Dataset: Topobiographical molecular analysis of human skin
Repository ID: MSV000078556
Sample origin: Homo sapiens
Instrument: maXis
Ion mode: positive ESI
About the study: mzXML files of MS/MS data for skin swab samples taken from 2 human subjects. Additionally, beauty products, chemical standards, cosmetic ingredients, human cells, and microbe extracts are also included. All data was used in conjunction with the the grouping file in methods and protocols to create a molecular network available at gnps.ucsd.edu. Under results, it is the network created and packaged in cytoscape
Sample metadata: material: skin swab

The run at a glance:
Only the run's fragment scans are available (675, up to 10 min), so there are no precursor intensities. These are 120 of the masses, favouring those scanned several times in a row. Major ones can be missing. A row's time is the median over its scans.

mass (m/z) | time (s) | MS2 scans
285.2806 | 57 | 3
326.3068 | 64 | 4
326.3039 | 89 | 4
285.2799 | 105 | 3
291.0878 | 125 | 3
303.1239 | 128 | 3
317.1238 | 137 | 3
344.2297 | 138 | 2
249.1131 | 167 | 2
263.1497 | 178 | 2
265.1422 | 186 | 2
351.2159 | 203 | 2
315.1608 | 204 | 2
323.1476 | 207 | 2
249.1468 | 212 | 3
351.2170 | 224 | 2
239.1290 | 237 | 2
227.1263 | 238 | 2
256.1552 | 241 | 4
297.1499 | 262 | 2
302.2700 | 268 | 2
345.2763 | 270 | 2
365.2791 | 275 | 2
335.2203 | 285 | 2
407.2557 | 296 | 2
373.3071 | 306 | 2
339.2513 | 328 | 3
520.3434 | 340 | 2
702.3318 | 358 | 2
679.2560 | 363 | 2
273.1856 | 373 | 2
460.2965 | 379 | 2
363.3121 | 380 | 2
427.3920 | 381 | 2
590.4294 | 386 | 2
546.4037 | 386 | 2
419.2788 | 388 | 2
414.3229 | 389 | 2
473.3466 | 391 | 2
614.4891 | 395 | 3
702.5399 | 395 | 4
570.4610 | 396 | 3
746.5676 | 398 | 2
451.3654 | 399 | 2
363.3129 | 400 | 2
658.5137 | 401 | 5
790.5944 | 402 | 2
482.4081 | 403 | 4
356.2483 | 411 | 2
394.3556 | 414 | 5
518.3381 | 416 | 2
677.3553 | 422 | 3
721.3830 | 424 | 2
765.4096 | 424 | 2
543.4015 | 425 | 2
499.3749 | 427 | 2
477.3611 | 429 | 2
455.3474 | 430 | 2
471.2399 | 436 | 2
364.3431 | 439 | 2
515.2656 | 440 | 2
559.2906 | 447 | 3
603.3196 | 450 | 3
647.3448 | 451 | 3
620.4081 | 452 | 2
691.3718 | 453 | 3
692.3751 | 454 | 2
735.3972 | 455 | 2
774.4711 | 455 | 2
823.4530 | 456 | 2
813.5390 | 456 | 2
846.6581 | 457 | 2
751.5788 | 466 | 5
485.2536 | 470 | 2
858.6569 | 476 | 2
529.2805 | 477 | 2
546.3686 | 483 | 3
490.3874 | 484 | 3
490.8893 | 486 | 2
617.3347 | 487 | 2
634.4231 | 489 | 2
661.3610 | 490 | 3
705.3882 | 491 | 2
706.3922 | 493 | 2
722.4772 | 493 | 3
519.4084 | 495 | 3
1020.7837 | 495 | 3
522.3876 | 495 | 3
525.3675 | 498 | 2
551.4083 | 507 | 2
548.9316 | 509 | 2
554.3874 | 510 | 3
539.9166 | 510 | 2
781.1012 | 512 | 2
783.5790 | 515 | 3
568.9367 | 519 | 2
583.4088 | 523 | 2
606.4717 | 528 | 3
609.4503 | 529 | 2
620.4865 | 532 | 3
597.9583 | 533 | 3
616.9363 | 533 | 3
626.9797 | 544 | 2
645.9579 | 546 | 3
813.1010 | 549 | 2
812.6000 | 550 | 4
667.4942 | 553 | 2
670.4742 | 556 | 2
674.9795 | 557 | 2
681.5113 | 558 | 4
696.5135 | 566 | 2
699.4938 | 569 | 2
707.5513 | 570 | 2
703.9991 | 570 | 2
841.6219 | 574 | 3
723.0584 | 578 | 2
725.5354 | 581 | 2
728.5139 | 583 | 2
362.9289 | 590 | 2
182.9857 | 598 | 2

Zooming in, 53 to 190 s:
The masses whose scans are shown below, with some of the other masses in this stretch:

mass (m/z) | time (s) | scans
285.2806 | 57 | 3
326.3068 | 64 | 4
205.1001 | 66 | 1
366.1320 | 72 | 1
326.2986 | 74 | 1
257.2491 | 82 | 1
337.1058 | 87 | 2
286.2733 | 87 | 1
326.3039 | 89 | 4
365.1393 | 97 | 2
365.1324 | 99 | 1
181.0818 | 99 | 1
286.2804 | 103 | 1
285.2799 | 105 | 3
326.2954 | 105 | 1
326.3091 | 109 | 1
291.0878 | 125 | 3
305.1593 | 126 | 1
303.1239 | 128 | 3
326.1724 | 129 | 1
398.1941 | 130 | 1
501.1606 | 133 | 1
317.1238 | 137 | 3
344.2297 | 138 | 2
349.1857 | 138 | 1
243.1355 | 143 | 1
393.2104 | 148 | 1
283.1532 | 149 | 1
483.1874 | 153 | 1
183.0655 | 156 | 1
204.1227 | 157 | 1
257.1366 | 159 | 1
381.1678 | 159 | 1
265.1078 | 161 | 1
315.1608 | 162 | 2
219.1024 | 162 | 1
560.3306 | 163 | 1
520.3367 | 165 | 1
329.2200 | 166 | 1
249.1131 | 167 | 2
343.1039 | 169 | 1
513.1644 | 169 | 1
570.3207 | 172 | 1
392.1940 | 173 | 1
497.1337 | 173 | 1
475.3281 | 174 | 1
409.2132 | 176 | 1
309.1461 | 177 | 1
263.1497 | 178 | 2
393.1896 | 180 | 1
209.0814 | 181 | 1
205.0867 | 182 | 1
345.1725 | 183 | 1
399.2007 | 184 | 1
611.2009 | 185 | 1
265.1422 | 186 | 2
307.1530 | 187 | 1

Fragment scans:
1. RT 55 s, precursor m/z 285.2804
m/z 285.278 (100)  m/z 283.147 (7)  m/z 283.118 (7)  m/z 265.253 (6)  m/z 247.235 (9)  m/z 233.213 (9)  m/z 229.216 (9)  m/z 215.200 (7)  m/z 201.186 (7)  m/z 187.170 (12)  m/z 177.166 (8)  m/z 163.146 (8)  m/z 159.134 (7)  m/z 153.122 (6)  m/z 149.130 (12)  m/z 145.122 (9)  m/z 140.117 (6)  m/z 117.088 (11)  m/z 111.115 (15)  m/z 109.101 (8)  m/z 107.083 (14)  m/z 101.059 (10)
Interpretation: Tentative composition C18H37O2+. A better scan would help confirm this.

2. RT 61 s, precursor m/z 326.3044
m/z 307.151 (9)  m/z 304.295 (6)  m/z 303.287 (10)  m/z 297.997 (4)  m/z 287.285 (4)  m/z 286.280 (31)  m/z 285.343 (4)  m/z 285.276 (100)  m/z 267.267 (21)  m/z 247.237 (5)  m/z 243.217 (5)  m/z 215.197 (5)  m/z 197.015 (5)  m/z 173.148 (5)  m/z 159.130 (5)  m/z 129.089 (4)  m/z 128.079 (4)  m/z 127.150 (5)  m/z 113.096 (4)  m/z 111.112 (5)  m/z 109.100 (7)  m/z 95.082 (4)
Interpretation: Tentative composition C20H40NO2+. A better scan would help confirm this.
Chance of each structure for C20H36O2 [M+NH4]+:
  Sclareol, C=CC(C)(O)CCC1C(C)(O)CCC2C(C)(C)CCCC21C, p=0.25
  other, p=0.75
Peak formulas, by exact mass:
  m/z 109.100 C8H13+
  m/z 113.096 C7H13O+
  m/z 129.089 C7H13O2+
  m/z 215.197 C13H27O2+
  m/z 267.267 C18H35O+
  m/z 285.276 C18H37O2+

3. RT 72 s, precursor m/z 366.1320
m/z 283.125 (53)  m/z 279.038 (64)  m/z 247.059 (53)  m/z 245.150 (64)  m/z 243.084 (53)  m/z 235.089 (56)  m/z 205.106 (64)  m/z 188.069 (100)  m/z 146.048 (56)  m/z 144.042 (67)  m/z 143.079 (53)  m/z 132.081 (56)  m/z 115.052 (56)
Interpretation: Tentative composition C19H21NNaO5+. Another ion of the same compound would help confirm this.
Peak formulas, by exact mass:
  m/z 132.081 C9H10N+
  m/z 144.042 C7H7NNaO+
  m/z 205.106 C9H17O5+
  m/z 245.150 C16H21O2+

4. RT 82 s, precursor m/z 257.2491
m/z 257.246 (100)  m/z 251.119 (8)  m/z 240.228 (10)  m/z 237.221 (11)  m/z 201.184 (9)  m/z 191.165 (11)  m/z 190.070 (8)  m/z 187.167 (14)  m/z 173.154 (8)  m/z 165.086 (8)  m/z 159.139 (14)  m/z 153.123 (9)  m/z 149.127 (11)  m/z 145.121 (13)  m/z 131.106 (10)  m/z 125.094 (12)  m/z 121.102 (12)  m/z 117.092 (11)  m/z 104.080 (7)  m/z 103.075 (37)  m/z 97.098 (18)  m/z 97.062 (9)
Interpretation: Tentative composition C16H33O2+.

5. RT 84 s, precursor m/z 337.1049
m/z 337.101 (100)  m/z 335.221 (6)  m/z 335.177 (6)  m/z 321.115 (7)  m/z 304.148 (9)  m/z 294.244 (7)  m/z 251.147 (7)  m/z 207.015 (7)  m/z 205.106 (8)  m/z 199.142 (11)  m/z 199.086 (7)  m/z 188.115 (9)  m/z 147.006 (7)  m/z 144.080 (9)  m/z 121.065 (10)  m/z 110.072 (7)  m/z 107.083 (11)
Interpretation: Tentative composition C15H17N2O7+. A better scan would help confirm this.

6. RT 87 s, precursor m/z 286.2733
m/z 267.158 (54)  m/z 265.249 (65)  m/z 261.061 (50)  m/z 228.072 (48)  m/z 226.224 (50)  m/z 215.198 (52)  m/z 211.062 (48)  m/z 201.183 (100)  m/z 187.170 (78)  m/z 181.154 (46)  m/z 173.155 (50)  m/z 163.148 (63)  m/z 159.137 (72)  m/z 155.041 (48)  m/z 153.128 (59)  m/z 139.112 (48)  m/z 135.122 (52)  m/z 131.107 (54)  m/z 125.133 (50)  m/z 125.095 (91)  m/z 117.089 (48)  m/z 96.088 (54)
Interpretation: Tentative composition C17H36NO2+.

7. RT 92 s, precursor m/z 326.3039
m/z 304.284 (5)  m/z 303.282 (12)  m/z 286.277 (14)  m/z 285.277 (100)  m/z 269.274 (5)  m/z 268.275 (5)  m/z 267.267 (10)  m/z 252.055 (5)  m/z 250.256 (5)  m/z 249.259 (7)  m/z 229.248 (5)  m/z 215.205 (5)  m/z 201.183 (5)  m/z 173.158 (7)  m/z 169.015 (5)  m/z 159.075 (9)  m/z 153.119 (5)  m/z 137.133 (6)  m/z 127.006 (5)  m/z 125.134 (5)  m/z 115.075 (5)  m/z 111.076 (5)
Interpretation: Tentative composition C20H40NO2+.
Peak formulas, by exact mass:
  m/z 115.075 C6H11O2+
  m/z 137.133 C10H17+
  m/z 201.183 C12H25O2+
  m/z 249.259 C18H33+
  m/z 267.267 C18H35O+
  m/z 285.277 C18H37O2+

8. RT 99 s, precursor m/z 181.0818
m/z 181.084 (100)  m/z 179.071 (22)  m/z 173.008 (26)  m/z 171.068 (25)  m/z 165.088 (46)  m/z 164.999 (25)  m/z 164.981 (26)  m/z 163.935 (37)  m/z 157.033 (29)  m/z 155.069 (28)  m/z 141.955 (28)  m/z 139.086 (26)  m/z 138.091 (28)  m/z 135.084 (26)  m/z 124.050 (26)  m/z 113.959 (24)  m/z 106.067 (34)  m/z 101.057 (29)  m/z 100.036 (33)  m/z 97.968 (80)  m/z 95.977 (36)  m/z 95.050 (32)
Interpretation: Tentative composition C8H14NaO3+. Another ion of the same compound would help confirm this. Some main peaks are unassigned, so the spectrum may be mixed.

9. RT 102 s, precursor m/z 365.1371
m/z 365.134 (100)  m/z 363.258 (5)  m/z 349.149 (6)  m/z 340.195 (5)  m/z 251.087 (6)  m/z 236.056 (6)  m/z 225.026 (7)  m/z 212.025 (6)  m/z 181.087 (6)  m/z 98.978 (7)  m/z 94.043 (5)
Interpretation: Ion formula C20H22NaO5+; adduct and structure open. Another ion of the same compound would help confirm this.

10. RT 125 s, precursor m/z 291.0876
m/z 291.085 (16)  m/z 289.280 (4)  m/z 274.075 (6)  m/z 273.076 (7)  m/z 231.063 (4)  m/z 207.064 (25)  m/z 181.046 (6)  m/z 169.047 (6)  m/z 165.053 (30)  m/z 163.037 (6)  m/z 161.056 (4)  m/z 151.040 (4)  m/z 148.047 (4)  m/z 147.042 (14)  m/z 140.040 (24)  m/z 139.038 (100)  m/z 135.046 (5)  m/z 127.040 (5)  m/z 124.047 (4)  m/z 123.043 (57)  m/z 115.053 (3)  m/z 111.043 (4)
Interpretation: [M+H]+ of C15H14O6, probably epicatechin, Oc1cc(O)c2c(c1)OC(c1ccc(O)c(O)c1)C(O)C2. Likely class: Flavonoids.
Chance of each structure for C15H14O6 [M+H]+:
  epicatechin, Oc1cc(O)c2c(c1)OC(c1ccc(O)c(O)c1)C(O)C2, p=0.80
  other, p=0.20
Peak formulas, by exact mass:
  m/z 111.043 C6H7O2+ (*c1ccc(O)c(O)c1)
  m/z 123.043 C7H7O2+
  m/z 127.040 C6H7O3+
  m/z 139.038 C7H7O3+
  m/z 147.042 C9H7O2+
  m/z 151.040 C8H7O3+
  m/z 163.037 C9H7O3+
  m/z 165.053 C9H9O3+
  m/z 169.047 C8H9O4+
  m/z 207.064 C11H11O4+
  m/z 273.076 C15H13O5+
  m/z 291.085 C15H15O6+ (precursor)

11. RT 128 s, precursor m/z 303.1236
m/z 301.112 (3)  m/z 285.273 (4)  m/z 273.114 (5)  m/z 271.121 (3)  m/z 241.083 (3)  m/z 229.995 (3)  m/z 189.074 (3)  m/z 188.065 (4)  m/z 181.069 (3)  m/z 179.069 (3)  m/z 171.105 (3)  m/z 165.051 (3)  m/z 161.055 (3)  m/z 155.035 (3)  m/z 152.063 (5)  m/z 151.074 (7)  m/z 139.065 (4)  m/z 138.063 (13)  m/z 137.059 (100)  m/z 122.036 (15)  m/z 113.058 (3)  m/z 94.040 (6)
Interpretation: Ion C17H19O5+, likely [M+H]+ of C17H18O5; structure open.
Peak formulas, by exact mass:
  m/z 137.059 C8H9O2+
  m/z 151.074 C9H11O2+

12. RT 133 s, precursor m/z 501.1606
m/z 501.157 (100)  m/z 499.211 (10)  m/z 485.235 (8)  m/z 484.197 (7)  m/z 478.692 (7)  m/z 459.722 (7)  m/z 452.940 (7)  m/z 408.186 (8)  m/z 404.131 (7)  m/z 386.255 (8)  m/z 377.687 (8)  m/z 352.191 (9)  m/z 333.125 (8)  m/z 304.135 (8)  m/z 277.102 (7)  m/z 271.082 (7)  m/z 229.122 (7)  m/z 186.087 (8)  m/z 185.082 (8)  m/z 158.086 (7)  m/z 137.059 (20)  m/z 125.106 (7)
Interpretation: Tentative composition C20H30NaO13+. Another ion of the same compound would help confirm this.

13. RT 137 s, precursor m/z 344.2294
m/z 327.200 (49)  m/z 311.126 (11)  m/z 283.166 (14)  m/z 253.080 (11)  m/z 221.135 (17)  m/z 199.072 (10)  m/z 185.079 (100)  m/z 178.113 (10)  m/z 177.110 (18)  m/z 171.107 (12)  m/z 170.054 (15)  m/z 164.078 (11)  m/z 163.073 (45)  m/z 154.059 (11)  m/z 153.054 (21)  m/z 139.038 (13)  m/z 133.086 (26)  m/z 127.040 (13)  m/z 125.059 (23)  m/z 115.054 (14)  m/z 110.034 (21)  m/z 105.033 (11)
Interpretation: [M+NH4]+ of C14H30O8, probably heptaethylene glycol, OCCOCCOCCOCCOCCOCCOCCO. A better scan would help confirm this.
Chance of each structure for C14H30O8 [M+NH4]+:
  heptaethylene glycol, OCCOCCOCCOCCOCCOCCOCCO, p=0.80
  other, p=0.20
Peak formulas, by exact mass:
  m/z 105.033 C7H5O+
  m/z 115.054 C9H7+
  m/z 125.059 C7H9O2+
  m/z 133.086 C6H13O3+ (*CCOCCOCCO)
  m/z 139.038 C7H7O3+
  m/z 153.054 C8H9O3+
  m/z 163.073 C10H11O2+
  m/z 177.110 C8H17O4+ (*CCOCCOCCOCCO)
  m/z 185.079 C9H13O4+
  m/z 327.200 C14H31O8+

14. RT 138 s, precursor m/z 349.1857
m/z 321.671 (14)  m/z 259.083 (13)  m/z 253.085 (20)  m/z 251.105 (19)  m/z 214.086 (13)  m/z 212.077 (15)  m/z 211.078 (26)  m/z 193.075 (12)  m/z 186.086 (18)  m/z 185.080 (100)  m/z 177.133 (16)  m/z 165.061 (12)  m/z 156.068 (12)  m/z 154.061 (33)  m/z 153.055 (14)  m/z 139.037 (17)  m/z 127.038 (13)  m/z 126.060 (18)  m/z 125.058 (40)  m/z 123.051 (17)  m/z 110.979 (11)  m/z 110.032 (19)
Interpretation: Comes out with scan 13, and the two masses fit one molecule, C14H30O8, as [M+NH4]+ there and [M+Na]+ here. So this ion is probably C14H30NaO8+.

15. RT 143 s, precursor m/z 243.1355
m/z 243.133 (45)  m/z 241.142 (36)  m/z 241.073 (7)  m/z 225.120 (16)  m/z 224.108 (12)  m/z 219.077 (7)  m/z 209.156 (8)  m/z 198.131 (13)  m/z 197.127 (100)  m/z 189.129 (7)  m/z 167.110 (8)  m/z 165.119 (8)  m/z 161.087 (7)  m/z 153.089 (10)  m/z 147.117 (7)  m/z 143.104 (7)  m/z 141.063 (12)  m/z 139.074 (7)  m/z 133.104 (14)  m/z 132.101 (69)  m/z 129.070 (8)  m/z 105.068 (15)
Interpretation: Ion C11H19N2O4+, likely [M+H]+ of C11H18N2O4; structure open. Likely class: Carboxylic acids and derivatives.
Chance of each structure for C11H18N2O4 [M+H]+:
  Pyroglutamylleucine, CC(C)CC(NC(=O)C1CCC(=O)N1)C(=O)O, p=0.32
  PyroglutamylIsoleucine, CCC(C)C(NC(=O)C1CCC(=O)N1)C(=O)O, p=0.20
  2-[(5-oxopyrrolidine-2-carbonyl)amino]hexanoic acid, CCCCC(NC(=O)C1CCC(=O)N1)C(=O)O, p=0.05
  other, p=0.43
Peak formulas, by exact mass:
  m/z 105.068 C8H9+
  m/z 129.070 C10H9+
  m/z 132.101 C6H14NO2+
  m/z 139.074 C8H11O2+
  m/z 141.063 C6H9N2O2+
  m/z 153.089 C9H13O2+
  m/z 197.127 C10H17N2O2+
  m/z 225.120 C11H17N2O3+
  m/z 243.133 C11H19N2O4+ (precursor)

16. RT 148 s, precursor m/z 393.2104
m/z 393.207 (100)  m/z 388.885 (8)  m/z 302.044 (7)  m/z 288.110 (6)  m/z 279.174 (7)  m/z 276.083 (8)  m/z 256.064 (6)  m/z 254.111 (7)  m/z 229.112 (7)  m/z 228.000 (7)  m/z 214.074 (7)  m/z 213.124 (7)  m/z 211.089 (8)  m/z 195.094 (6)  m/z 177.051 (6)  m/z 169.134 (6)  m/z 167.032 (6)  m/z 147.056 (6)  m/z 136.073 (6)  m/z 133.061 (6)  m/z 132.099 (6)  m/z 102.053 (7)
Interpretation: Tentative composition C16H34NaO9+. Another ion of the same compound would help confirm this.

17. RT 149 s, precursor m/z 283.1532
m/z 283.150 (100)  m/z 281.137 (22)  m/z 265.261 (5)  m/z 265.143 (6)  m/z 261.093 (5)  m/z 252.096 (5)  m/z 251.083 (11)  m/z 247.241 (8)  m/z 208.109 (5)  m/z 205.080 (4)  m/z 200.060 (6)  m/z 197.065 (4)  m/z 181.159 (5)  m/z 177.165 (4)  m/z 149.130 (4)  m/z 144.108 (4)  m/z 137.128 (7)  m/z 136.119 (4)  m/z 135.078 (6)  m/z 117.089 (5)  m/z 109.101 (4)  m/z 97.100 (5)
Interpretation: Tentative composition C15H23O5+. A better scan would help confirm this.

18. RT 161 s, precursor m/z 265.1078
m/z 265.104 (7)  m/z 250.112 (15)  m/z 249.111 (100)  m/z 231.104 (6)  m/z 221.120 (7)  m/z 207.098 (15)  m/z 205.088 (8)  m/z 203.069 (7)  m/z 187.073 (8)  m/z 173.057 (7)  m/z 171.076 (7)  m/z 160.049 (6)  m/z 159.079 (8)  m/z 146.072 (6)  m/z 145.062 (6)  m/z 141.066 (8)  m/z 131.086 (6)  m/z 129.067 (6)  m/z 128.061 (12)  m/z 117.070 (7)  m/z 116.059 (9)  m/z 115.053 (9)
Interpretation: Tentative composition C14H17O5+.

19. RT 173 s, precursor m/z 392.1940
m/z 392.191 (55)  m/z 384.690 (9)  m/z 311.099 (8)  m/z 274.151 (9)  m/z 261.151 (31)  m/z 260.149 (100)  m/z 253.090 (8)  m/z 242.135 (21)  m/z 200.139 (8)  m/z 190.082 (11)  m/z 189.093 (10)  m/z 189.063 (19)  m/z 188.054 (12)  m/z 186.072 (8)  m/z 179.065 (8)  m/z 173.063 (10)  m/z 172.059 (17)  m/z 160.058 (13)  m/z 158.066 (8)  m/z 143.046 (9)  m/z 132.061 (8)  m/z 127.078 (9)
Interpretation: Ion C18H26N5O5+, likely [M+H]+ of C18H25N5O5; structure open. Likely class: Purine nucleosides. A better scan would help confirm this.
Chance of each structure for C18H25N5O5 [M+H]+:
  CCCCCC(O)c1cnc2c3ncn(C4OC(CO)C(O)C4O)c3ncn12 (in silico), p=0.16
  CCCCCC(O)C#Cc1nc(N)c2ncn(C3OC(CO)C(O)C3O)c2n1, p=0.09
  other, p=0.75
Peak formulas, by exact mass:
  m/z 143.046 C5H7N2O3+
  m/z 179.065 C5H11N2O5+
  m/z 190.082 C6H12N3O4+
  m/z 200.139 C9H18N3O2+
  m/z 242.135 C12H20NO4+
  m/z 253.090 C10H13N4O4+
  m/z 260.149 C13H18N5O+
  m/z 392.191 C18H26N5O5+ (precursor)

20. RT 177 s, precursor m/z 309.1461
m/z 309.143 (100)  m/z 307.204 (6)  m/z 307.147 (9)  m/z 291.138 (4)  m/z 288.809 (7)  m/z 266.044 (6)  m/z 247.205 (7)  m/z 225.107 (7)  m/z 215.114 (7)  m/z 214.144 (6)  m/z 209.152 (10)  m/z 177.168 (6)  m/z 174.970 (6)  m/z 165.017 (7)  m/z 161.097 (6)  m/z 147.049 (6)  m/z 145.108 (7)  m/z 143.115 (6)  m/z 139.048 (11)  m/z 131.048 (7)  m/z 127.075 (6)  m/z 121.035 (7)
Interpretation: Tentative composition C15H21N2O5+. A better scan would help confirm this.

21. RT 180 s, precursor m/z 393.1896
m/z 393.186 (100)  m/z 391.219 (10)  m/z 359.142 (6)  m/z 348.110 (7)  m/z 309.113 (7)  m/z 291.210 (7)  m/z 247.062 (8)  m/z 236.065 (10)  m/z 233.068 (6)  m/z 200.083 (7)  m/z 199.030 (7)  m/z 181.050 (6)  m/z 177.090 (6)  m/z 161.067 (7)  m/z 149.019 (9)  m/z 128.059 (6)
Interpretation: Tentative composition C19H30NaO7+. Another ion of the same compound would help confirm this.

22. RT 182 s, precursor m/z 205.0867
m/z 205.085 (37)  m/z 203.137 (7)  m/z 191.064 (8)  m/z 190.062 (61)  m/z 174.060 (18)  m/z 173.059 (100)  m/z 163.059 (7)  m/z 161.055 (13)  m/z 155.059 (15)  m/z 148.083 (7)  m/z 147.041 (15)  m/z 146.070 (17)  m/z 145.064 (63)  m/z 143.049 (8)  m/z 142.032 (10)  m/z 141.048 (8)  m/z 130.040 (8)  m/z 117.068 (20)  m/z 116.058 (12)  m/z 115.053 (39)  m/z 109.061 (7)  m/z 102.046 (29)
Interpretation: Ion C12H13O3+, likely [M+H]+ of C12H12O3; structure open.
Peak formulas, by exact mass:
  m/z 115.053 C9H7+
  m/z 117.068 C9H9+
  m/z 143.049 C10H7O+
  m/z 145.064 C10H9O+
  m/z 173.059 C11H9O2+
  m/z 205.085 C12H13O3+ (precursor)

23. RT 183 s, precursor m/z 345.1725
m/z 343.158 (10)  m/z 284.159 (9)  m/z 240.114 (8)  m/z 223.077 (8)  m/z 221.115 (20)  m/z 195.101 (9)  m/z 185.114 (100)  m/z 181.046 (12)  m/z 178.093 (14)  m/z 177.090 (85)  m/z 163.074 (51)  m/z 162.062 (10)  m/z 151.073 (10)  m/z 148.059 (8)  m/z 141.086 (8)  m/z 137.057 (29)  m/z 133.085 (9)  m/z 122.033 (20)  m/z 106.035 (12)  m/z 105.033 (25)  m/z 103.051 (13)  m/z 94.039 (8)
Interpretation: Ion C20H25O5+, likely [M+H]+ of C20H24O5; structure open. A better scan would help confirm this.
Chance of each structure for C20H24O5 [M+H]+:
  1-[1-(phenoxymethoxy)propan-2-yloxy]propan-2-yl benzoate, CC(COCOc1ccccc1)OCC(C)OC(=O)c1ccccc1, p=0.16
  other, p=0.84
Peak formulas, by exact mass:
  m/z 105.033 C7H5O+
  m/z 137.057 C8H9O2+
  m/z 151.073 C9H11O2+
  m/z 163.074 C10H11O2+
  m/z 177.090 C11H13O2+
  m/z 195.101 C11H15O3+
  m/z 221.115 C13H17O3+

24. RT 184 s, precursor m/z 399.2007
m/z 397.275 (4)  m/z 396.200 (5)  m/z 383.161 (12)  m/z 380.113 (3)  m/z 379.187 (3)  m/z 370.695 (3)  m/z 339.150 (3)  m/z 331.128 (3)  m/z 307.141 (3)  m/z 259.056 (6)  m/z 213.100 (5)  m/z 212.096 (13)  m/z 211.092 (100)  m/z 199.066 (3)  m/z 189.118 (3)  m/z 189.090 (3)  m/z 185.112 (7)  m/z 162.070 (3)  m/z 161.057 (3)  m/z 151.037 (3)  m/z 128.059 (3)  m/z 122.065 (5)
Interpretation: Tentative composition C18H32NaO8+. Another ion of the same compound would help confirm this.
Peak formulas, by exact mass:
  m/z 185.112 C8H18NaO3+
  m/z 211.092 C9H16NaO4+

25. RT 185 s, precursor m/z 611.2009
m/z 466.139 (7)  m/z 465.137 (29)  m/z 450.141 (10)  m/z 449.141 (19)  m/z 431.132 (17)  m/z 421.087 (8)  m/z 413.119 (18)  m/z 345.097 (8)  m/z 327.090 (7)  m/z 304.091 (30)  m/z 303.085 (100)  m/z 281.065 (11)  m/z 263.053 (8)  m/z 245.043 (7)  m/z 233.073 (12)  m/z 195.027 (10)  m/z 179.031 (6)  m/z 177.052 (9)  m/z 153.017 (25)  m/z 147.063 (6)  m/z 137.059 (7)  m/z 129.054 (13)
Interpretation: Tentatively Hesperidin, COc1ccc(C2CC(=O)c3c(O)cc(OC4OC(COC5OC(C)C(O)C(O)C5O)C(O)C(O)C4O)cc3O2)cc1O or a related isomer (C28H34O15, [M+H]+). Likely class: Flavonoids.
Peak formulas, by exact mass:
  m/z 129.054 C6H9O3+
  m/z 137.059 C8H9O2+
  m/z 147.063 C6H11O4+
  m/z 153.017 C7H5O4+
  m/z 177.052 C10H9O3+
  m/z 195.027 C9H7O5+
  m/z 245.043 C13H9O5+
  m/z 263.053 C13H11O6+
  m/z 281.065 C13H13O7+
  m/z 303.085 C16H15O6+
  m/z 327.090 C11H19O11+
  m/z 345.097 C18H17O7+
  m/z 413.119 C22H21O8+
  m/z 431.132 C22H23O9+
  m/z 449.141 C22H25O10+
  m/z 465.137 C22H25O11+

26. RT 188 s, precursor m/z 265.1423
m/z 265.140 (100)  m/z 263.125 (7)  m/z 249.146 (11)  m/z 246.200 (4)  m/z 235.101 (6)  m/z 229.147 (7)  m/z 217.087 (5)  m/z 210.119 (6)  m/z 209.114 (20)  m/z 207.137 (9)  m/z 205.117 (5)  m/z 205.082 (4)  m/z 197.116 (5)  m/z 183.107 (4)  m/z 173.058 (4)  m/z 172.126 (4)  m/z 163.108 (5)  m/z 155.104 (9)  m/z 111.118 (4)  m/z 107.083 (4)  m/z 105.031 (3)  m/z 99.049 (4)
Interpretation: Tentative composition C15H21O4+. A better scan would help confirm this.

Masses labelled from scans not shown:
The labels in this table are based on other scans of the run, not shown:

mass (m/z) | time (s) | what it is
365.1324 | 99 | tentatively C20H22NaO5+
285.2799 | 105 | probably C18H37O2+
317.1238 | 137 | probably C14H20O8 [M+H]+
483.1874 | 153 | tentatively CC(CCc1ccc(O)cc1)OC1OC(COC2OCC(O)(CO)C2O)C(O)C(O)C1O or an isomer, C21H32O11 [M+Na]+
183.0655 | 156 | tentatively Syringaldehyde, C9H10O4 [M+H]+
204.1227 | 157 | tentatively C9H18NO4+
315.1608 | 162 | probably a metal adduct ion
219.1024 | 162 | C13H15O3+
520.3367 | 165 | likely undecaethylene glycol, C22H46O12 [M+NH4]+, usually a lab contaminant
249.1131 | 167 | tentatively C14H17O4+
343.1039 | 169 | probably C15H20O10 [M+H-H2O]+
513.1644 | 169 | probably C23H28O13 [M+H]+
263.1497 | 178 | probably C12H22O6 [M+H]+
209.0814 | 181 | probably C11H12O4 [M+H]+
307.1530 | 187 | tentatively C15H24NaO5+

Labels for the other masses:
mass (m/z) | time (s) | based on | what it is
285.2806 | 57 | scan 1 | tentatively C18H37O2+
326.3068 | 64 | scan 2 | tentatively C20H40NO2+
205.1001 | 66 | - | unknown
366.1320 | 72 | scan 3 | tentatively C19H21NNaO5+
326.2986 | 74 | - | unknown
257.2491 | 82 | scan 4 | tentatively C16H33O2+
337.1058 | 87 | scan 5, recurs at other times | tentatively C15H17N2O7+ (perhaps background, or a peak's tail)
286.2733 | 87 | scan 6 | tentatively C17H36NO2+
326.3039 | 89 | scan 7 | tentatively C20H40NO2+
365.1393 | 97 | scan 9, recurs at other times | probably C20H22NaO5+ (perhaps background, or a peak's tail)
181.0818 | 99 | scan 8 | tentatively C8H14NaO3+ (the spectrum may be mixed)
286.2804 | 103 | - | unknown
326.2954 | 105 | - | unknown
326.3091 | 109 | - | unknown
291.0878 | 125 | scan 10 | likely epicatechin, C15H14O6 [M+H]+
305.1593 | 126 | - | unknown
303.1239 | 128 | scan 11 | probably C17H18O5 [M+H]+
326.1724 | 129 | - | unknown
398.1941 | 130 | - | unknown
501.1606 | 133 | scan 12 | tentatively C20H30NaO13+
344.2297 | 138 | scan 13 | likely heptaethylene glycol, C14H30O8 [M+NH4]+, usually a lab contaminant
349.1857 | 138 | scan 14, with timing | probably [M+Na]+ of the molecule that gives 344.2297 (likely heptaethylene glycol), usually a lab contaminant
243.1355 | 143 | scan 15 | probably C11H18N2O4 [M+H]+
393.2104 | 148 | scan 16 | tentatively C16H34NaO9+
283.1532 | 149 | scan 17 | tentatively C15H23O5+
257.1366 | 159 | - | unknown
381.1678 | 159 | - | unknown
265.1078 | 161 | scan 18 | tentatively C14H17O5+
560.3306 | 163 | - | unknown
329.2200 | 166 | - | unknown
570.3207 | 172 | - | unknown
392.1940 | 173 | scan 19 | probably C18H25N5O5 [M+H]+
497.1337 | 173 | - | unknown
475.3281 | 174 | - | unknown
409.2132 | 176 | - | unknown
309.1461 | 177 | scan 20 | tentatively C15H21N2O5+
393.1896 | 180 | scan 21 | tentatively C19H30NaO7+
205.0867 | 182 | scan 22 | probably C12H12O3 [M+H]+
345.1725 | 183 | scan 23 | probably C20H24O5 [M+H]+
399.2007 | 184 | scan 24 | tentatively C18H32NaO8+
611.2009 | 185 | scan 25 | tentatively Hesperidin or an isomer, C28H34O15 [M+H]+
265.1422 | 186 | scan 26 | tentatively C15H21O4+

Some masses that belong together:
- At 138 s, 2 masses probably come from one molecule, likely heptaethylene glycol (C14H30O8), usually a lab contaminant: 344.2297 [M+NH4]+ and 349.1857 [M+Na]+.